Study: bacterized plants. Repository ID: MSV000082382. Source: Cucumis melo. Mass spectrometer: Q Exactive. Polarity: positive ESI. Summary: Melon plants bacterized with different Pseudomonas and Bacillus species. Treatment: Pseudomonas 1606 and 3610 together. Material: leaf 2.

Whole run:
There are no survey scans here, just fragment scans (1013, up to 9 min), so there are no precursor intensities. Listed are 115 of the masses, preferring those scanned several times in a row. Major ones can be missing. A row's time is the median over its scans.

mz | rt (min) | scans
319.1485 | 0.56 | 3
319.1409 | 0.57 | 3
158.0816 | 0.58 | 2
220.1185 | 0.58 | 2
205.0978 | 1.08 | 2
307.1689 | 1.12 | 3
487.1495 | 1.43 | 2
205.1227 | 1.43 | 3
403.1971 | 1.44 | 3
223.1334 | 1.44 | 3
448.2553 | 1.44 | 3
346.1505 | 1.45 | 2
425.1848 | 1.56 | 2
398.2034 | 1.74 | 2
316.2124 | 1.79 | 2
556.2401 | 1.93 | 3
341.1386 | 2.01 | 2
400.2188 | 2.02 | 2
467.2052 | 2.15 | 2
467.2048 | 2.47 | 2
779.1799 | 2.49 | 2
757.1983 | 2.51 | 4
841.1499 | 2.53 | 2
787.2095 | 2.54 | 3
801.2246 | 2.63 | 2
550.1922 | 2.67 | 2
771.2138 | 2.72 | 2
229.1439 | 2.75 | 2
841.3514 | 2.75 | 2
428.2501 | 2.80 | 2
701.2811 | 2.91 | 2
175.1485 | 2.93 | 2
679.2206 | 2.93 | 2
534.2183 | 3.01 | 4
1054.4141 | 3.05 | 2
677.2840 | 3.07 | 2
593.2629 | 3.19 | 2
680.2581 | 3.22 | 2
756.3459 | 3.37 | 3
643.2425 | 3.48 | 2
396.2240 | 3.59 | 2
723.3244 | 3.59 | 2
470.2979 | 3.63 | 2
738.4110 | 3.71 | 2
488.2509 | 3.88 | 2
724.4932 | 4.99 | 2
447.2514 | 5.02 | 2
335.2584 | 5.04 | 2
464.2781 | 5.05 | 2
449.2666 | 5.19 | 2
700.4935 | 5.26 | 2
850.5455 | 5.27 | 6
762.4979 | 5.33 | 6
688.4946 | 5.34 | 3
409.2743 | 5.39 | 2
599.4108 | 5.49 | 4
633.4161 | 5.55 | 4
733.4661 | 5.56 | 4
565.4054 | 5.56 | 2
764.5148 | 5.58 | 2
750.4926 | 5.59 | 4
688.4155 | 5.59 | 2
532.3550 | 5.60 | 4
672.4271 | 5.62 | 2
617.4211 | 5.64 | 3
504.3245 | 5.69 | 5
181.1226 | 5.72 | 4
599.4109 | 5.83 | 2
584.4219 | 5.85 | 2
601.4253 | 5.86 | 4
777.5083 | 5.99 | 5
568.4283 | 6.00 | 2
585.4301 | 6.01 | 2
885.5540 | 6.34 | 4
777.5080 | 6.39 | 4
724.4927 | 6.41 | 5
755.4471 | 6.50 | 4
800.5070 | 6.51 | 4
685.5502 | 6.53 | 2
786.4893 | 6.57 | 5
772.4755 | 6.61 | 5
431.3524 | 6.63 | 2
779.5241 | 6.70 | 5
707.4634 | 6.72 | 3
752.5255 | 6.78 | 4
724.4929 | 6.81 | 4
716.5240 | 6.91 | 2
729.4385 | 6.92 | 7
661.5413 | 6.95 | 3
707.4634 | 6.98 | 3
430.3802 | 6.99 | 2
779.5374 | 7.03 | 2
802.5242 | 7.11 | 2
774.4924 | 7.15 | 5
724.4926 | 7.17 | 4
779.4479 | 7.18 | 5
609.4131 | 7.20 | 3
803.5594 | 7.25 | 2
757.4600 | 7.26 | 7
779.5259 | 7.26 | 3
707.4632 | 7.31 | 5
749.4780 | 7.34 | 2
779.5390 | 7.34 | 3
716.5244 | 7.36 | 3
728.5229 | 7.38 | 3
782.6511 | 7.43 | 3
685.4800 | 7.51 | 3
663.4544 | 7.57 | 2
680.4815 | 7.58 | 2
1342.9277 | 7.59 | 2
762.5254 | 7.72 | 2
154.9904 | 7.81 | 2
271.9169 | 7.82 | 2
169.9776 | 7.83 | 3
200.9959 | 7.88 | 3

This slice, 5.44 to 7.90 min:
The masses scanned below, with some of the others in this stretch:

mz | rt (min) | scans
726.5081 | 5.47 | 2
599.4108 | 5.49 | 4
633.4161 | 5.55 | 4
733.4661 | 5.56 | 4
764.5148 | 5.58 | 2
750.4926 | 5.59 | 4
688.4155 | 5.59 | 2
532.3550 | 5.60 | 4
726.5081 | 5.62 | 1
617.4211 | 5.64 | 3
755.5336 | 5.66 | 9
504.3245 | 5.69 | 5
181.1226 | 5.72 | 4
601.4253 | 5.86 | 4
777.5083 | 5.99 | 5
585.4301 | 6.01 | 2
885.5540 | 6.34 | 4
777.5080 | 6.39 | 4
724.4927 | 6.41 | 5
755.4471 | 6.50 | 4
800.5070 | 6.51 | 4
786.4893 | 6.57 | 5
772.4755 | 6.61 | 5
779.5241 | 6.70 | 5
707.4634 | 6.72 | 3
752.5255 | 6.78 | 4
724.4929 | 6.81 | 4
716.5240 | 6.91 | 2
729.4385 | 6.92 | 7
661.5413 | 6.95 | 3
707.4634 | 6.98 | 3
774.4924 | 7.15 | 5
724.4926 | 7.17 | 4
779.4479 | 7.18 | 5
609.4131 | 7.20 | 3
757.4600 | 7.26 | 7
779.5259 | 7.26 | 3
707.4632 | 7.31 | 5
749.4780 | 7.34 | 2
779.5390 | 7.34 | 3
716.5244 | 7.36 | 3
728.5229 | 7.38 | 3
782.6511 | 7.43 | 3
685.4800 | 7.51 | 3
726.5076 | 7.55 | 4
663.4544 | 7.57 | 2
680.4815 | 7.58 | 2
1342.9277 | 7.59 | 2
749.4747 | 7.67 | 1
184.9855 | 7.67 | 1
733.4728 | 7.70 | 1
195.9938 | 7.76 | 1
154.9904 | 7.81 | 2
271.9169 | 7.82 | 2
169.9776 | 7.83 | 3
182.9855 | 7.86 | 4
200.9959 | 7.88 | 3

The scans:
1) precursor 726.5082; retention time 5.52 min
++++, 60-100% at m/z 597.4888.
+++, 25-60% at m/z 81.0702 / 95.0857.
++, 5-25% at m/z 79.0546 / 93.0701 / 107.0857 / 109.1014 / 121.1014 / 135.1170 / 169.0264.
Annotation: Tentatively CCC=CCC=CCC=CCCCCCCCC(=O)OC(COC(=O)CCCCCCCC=CCC=CCCCCC)COP(=O)(O)OC or a related isomer (C40H69O8P, [M+NH4]+). Likely class: Glycerophospholipids.
Annotated peaks: 79.0546 = C6H7+; 81.0702 = C6H9+; 93.0701 = C7H9+; 95.0857 = C7H11+; 107.0857 = C8H11+; 109.1014 = C8H13+; 121.1014 = C9H13+; 135.1170 = C10H15+; 169.0264 = C4H10O5P+; 597.4888 = C39H65O4+

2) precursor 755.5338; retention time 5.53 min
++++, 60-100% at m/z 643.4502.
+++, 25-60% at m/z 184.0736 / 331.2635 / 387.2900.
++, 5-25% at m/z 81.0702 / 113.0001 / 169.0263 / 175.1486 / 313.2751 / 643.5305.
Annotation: Formula candidates: C41H76N2O8P+ 0.57. The first would be C41H75N2O8P as [M+H]+. If C41H76N2O8P+: assigned ions: 643.4502 C39H64O5P+, 387.2900 C25H39O3+, 331.2635 C22H35O2+, 313.2751 C19H37O3+, 184.0736 C5H15NO4P+, 175.1486 C13H19+, 169.0263 C4H10O5P+, 113.0001 CH6O4P+, 81.0702 C6H9+.

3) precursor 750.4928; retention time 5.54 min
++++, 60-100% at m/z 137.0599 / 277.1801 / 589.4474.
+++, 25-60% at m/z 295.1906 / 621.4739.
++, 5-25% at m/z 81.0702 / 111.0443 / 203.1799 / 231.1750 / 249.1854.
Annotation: Formula candidates: C38H73NO11P+ 0.49. By mass alone: 111.0443 C6H7O2+, 81.0702 C6H9+.

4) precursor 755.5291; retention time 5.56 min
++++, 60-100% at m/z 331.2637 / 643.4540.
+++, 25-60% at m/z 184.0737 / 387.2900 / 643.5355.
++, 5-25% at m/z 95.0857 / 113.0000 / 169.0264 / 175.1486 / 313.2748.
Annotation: Formula candidates: C40H76NaO11+ 0.17. By mass alone: 95.0857 C7H11+.

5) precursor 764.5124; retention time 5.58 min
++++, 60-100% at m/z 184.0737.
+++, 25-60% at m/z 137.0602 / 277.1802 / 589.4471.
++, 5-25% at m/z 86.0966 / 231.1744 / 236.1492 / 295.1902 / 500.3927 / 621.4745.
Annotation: By mass alone: 137.0602 C8H9O2+, 86.0966 C5H12N+.

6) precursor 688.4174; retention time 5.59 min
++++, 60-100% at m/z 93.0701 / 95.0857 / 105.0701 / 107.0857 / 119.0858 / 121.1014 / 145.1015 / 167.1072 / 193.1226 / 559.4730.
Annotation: Tentatively the lipid PE 28:1;O2 (C33H64NO10P, [M+Na]+). This ion alone may not settle the call.
Annotated peaks: 93.0701 = C7H9+; 95.0857 = C7H11+; 105.0701 = C8H9+; 107.0857 = C8H11+; 119.0858 = C9H11+; 121.1014 = C9H13+; 145.1015 = C11H13+; 167.1072 = C10H15O2+; 193.1226 = C12H17O2+

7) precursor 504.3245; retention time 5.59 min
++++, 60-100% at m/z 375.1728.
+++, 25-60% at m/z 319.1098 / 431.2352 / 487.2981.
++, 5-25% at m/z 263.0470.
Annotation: Tentatively CC(C)(C)c1cc2c(c(C(C)(C)C)c1)OP(=O)(O)Oc1c(cc(C(C)(C)C)cc1C(C)(C)C)C2 (C29H43O4P, [M+NH4]+).
Annotated peaks: 263.0470 = C13H12O4P+; 319.1098 = C17H20O4P+; 375.1728 = C21H28O4P+; 431.2352 = C25H36O4P+ (C4H11N lost); 487.2981 = C29H44O4P+ (NH3 lost)
Structure candidates for C29H43O4P [M+NH4]+, most likely first: CC(C)(C)c1cc2c(c(C(C)(C)C)c1)OP(=O)(O)Oc1c(cc(C(C)(C)C)cc1C(C)(C)C)C2: 63%; other: 37%

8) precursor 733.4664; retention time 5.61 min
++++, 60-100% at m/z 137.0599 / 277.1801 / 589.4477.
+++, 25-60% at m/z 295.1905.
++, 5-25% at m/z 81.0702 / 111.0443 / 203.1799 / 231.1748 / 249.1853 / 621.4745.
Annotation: Formula candidates: C38H70O11P+ 0.44; C45H65O8+ 0.13. By mass alone: 111.0443 C6H7O2+, 81.0702 C6H9+.

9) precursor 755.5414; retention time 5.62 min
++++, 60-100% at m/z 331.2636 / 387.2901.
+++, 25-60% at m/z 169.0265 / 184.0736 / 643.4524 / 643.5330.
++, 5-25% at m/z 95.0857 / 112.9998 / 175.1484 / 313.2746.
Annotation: Tentative composition C42H77NO8P+. The selected precursor is its M+1 isotope peak.

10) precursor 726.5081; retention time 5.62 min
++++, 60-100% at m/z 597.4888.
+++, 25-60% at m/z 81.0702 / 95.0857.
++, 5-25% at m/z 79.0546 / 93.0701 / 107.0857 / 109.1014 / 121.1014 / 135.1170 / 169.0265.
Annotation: Tentatively CCC=CCC=CCC=CCCCCCCCC(=O)OC(COC(=O)CCCCCCCC=CCC=CCCCCC)COP(=O)(O)OC or a related isomer (C40H69O8P, [M+NH4]+). Likely class: Glycerophospholipids.
Annotated peaks: 79.0546 = C6H7+; 81.0702 = C6H9+; 93.0701 = C7H9+; 95.0857 = C7H11+; 107.0857 = C8H11+; 109.1014 = C8H13+; 121.1014 = C9H13+; 135.1170 = C10H15+; 169.0265 = C4H10O5P+; 597.4888 = C39H65O4+

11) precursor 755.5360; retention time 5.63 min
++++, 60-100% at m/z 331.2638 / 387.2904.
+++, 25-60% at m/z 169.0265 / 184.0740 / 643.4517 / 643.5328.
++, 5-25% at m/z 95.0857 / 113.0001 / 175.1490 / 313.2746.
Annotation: Formula candidates: C41H76N2O8P+ 0.20. By mass alone: 95.0857 C7H11+.

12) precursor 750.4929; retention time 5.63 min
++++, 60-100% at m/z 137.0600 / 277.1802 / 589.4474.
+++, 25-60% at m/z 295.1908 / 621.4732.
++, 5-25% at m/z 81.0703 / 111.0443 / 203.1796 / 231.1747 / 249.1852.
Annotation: Formula candidates: C38H73NO11P+ 0.42. By mass alone: 111.0443 C6H7O2+, 81.0703 C6H9+.

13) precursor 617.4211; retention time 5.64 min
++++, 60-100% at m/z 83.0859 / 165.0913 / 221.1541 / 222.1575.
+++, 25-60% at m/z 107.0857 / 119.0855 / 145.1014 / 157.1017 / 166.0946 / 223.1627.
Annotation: Tentative composition C40H57O5+. This ion alone may not settle the call.
Annotated peaks: 83.0859 = C6H11+; 107.0857 = C8H11+; 119.0855 = C9H11+; 145.1014 = C11H13+; 157.1017 = C12H13+; 165.0913 = C10H13O2+; 221.1541 = C14H21O2+

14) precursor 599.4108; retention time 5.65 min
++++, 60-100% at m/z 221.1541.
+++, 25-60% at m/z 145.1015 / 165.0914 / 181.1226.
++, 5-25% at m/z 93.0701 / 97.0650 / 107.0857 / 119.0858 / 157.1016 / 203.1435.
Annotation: Tentative composition C40H55O4+.
Annotated peaks: 93.0701 = C7H9+; 97.0650 = C6H9O+; 107.0857 = C8H11+; 119.0858 = C9H11+; 145.1015 = C11H13+; 157.1016 = C12H13+; 165.0914 = C10H13O2+; 181.1226 = C11H17O2+; 203.1435 = C14H19O+; 221.1541 = C14H21O2+

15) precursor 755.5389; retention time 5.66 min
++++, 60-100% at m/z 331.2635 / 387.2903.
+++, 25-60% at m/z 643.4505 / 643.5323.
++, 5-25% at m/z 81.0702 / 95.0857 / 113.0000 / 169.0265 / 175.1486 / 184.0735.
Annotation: By mass alone: 95.0857 C7H11+, 81.0702 C6H9+.

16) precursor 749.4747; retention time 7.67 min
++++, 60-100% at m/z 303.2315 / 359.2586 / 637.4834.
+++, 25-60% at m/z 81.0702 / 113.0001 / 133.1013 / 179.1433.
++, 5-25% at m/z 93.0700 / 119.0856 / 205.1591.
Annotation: Tentative composition C40H71NaO9P+. This ion alone may not settle the call.
Annotated peaks: 81.0702 = C6H9+; 93.0700 = C7H9+; 119.0856 = C9H11+; 133.1013 = C10H13+; 179.1433 = C12H19O+; 205.1591 = C14H21O+; 303.2315 = C20H31O2+; 359.2586 = C23H35O3+

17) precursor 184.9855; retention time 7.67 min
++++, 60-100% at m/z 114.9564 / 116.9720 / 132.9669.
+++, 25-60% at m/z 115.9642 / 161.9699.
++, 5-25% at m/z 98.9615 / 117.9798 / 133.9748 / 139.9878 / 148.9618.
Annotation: Reads as inorganic or metal-containing ion.

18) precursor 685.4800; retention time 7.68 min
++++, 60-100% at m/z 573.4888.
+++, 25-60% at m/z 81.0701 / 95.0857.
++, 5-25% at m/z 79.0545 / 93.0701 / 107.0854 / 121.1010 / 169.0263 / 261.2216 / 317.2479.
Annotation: Tentatively CCC=CCC=CCC=CCCCCCCCC(=O)OC(COC(=O)CCCCCCCCCCCCCCC)COP(=O)(O)OC or a related isomer (C38H69O8P, [M+H]+). Likely class: Glycerophospholipids.
Annotated peaks: 79.0545 = C6H7+; 81.0701 = C6H9+; 93.0701 = C7H9+; 95.0857 = C7H11+; 107.0854 = C8H11+; 121.1010 = C9H13+; 169.0263 = C4H10O5P+; 261.2216 = C18H29O+; 317.2479 = C21H33O2+; 573.4888 = C37H65O4+

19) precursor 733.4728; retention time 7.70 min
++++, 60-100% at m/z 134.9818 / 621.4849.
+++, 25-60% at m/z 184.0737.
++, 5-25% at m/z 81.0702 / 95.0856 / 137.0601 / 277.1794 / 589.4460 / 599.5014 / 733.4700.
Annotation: By mass alone: 137.0601 C8H9O2+, 95.0856 C7H11+, 81.0702 C6H9+.

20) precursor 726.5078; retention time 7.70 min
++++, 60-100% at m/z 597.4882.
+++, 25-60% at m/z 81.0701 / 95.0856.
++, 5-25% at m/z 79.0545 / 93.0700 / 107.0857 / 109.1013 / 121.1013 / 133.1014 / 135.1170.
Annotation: Tentatively CCC=CCC=CCC=CCCCCCCCC(=O)OC(COC(=O)CCCCCCCC=CCC=CCCCCC)COP(=O)(O)OC or a related isomer (C40H69O8P, [M+NH4]+). Likely class: Glycerophospholipids.
Annotated peaks: 79.0545 = C6H7+; 81.0701 = C6H9+; 93.0700 = C7H9+; 95.0856 = C7H11+; 107.0857 = C8H11+; 109.1013 = C8H13+; 121.1013 = C9H13+; 133.1014 = C10H13+; 135.1170 = C10H15+

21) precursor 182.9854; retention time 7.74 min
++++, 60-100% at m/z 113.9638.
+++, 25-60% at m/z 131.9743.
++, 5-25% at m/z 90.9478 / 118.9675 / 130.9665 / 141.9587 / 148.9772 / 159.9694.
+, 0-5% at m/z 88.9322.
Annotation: Reads as inorganic or metal-containing ion.

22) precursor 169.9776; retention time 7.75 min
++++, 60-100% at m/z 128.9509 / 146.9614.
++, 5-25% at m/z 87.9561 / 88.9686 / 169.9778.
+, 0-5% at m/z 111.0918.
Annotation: Reads as inorganic or metal-containing ion.

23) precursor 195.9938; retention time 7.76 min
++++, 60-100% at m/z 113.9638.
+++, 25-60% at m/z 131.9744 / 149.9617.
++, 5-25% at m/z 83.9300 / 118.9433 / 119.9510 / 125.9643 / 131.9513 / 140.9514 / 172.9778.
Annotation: Reads as inorganic or metal-containing ion.

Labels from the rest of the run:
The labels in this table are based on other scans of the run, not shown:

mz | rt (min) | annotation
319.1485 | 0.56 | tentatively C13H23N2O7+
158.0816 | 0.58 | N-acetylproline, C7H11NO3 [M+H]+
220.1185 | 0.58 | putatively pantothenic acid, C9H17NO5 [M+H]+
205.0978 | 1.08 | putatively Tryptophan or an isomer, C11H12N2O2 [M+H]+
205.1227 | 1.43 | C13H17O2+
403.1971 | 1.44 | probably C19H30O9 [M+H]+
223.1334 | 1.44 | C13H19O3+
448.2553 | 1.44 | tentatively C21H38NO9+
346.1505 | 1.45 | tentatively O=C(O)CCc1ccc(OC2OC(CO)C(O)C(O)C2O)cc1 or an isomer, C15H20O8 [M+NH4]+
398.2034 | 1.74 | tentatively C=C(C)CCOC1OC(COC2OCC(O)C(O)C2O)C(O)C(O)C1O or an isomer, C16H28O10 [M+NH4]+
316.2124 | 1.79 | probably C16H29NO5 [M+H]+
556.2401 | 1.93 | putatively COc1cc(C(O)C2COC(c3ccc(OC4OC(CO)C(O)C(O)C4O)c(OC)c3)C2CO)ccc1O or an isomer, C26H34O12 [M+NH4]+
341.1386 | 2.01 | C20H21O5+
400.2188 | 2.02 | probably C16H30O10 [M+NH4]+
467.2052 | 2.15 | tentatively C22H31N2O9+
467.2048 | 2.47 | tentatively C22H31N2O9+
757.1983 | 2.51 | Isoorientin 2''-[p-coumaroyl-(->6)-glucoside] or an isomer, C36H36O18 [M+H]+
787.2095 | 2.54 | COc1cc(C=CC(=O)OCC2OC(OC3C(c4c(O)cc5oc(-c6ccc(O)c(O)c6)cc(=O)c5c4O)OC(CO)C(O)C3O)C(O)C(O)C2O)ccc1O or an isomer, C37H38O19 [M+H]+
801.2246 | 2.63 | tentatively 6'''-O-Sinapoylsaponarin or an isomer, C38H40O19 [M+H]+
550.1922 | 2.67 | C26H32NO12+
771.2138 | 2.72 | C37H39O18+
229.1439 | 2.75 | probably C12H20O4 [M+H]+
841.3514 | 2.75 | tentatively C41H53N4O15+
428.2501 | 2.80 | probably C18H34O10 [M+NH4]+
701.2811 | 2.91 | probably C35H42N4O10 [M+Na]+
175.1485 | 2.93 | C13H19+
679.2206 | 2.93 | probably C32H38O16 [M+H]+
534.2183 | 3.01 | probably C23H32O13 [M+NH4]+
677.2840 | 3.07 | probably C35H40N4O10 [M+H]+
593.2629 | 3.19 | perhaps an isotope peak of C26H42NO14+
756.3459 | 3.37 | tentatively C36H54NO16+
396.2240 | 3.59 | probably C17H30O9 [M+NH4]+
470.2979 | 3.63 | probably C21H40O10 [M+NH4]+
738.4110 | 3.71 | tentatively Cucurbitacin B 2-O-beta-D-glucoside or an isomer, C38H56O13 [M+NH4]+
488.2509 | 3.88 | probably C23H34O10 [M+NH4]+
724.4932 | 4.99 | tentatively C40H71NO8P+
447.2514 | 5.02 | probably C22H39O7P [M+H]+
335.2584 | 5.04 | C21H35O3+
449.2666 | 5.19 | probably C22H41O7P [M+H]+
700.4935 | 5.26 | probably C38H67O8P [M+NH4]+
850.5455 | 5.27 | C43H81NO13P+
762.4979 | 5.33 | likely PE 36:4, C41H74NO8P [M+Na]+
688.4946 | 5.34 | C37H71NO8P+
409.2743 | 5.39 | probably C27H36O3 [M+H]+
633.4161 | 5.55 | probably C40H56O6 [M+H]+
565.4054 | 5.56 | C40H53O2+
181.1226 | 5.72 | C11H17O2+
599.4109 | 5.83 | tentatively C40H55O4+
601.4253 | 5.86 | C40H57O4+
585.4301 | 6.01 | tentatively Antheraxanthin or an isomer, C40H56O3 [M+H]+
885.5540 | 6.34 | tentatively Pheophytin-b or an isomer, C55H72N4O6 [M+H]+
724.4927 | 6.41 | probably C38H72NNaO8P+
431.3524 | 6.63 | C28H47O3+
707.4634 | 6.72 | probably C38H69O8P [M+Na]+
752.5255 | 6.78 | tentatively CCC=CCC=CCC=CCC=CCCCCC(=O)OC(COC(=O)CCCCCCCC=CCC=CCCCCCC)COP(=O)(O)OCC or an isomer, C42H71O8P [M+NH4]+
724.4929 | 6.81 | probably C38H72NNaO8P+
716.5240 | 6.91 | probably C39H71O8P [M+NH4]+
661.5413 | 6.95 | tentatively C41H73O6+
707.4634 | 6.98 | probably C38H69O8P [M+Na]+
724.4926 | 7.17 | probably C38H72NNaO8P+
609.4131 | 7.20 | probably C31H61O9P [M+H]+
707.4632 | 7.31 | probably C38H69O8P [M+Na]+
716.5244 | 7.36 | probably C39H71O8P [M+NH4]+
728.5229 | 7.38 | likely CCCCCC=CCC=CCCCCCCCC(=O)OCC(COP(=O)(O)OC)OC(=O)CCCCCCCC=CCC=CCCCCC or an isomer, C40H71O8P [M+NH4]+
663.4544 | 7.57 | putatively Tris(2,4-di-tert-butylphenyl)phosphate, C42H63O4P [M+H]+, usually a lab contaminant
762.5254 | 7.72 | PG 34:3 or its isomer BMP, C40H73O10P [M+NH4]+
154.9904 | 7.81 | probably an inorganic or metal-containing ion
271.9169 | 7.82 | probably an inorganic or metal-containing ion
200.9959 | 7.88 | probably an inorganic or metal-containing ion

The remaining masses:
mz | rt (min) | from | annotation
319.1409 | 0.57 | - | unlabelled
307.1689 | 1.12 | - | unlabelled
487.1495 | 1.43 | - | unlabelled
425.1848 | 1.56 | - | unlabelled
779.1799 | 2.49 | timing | probably [M+Na]+ of the molecule that gives 757.1983 (C36H36O18)
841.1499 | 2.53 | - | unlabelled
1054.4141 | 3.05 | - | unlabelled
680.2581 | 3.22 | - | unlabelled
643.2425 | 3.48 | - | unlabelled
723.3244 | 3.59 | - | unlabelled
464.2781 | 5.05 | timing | probably [M+NH4]+ of the molecule that gives 447.2514 (C22H39O7P)
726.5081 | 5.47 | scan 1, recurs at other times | tentatively CCC=CCC=CCC=CCCCCCCCC(=O)OC(COC(=O)CCCCCCCC=CCC=CCCCCC)COP(=O)(O)OC or an isomer, C40H69O8P [M+NH4]+ (perhaps background, or a peak's tail)
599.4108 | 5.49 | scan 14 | tentatively C40H55O4+
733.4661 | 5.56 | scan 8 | unlabelled
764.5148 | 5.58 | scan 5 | unlabelled
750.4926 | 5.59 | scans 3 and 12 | unlabelled
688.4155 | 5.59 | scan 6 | tentatively PE 28:1;O2, C33H64NO10P [M+Na]+
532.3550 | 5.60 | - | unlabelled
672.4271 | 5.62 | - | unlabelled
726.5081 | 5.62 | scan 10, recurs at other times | tentatively CCC=CCC=CCC=CCCCCCCCC(=O)OC(COC(=O)CCCCCCCC=CCC=CCCCCC)COP(=O)(O)OC or an isomer, C40H69O8P [M+NH4]+ (perhaps background, or a peak's tail)
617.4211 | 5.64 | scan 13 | tentatively C40H57O5+
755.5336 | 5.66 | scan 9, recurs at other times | perhaps an isotope peak of C42H77NO8P+ (perhaps background, or a peak's tail)
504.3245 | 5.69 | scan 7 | tentatively CC(C)(C)c1cc2c(c(C(C)(C)C)c1)OP(=O)(O)Oc1c(cc(C(C)(C)C)cc1C(C)(C)C)C2, C29H43O4P [M+NH4]+, usually a lab contaminant
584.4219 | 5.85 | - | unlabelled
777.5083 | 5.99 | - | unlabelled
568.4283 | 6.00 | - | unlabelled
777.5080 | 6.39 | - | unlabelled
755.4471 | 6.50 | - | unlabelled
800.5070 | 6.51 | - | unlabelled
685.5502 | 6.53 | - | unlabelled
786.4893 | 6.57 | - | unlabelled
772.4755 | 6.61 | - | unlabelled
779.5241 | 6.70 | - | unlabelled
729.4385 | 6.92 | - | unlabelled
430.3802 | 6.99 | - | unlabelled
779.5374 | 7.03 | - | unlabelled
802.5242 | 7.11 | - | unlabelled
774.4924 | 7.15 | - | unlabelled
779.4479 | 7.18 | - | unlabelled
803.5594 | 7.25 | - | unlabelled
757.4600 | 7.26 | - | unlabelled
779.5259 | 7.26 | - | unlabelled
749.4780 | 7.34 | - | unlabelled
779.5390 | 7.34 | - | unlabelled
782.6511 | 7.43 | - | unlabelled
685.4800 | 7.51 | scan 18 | tentatively CCC=CCC=CCC=CCCCCCCCC(=O)OC(COC(=O)CCCCCCCCCCCCCCC)COP(=O)(O)OC or an isomer, C38H69O8P [M+H]+
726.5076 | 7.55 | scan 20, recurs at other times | tentatively CCC=CCC=CCC=CCCCCCCCC(=O)OC(COC(=O)CCCCCCCC=CCC=CCCCCC)COP(=O)(O)OC or an isomer, C40H69O8P [M+NH4]+ (perhaps background, or a peak's tail)
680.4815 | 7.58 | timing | probably [M+NH4]+ of the molecule that gives 663.4544 (putatively Tris(2,4-di-tert-butylphenyl)phosphate), usually a lab contaminant
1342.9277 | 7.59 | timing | probably [2M+NH4]+ of the molecule that gives 663.4544 (putatively Tris(2,4-di-tert-butylphenyl)phosphate), usually a lab contaminant
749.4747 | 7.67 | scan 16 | tentatively C40H71NaO9P+
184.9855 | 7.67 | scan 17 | probably an inorganic or metal-containing ion
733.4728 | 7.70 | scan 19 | unlabelled
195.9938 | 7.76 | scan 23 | probably an inorganic or metal-containing ion
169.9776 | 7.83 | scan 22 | probably an inorganic or metal-containing ion
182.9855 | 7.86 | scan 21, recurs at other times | probably an inorganic or metal-containing ion (perhaps background, or a peak's tail)

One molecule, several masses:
- At 2.51 min, 2 masses probably come from one molecule, Isoorientin 2''-[p-coumaroyl-(->6)-glucoside] or an isomer (C36H36O18): 757.1983 [M+H]+ and 779.1799 [M+Na]+.
- At 5.02 min, 2 masses probably come from one molecule, C22H39O7P: 447.2514 [M+H]+ and 464.2781 [M+NH4]+.
- At 7.57 min, 3 masses probably come from one molecule, putatively Tris(2,4-di-tert-butylphenyl)phosphate (C42H63O4P), usually a lab contaminant: 663.4544 [M+H]+, 680.4815 [M+NH4]+ and 1342.9277 [2M+NH4]+.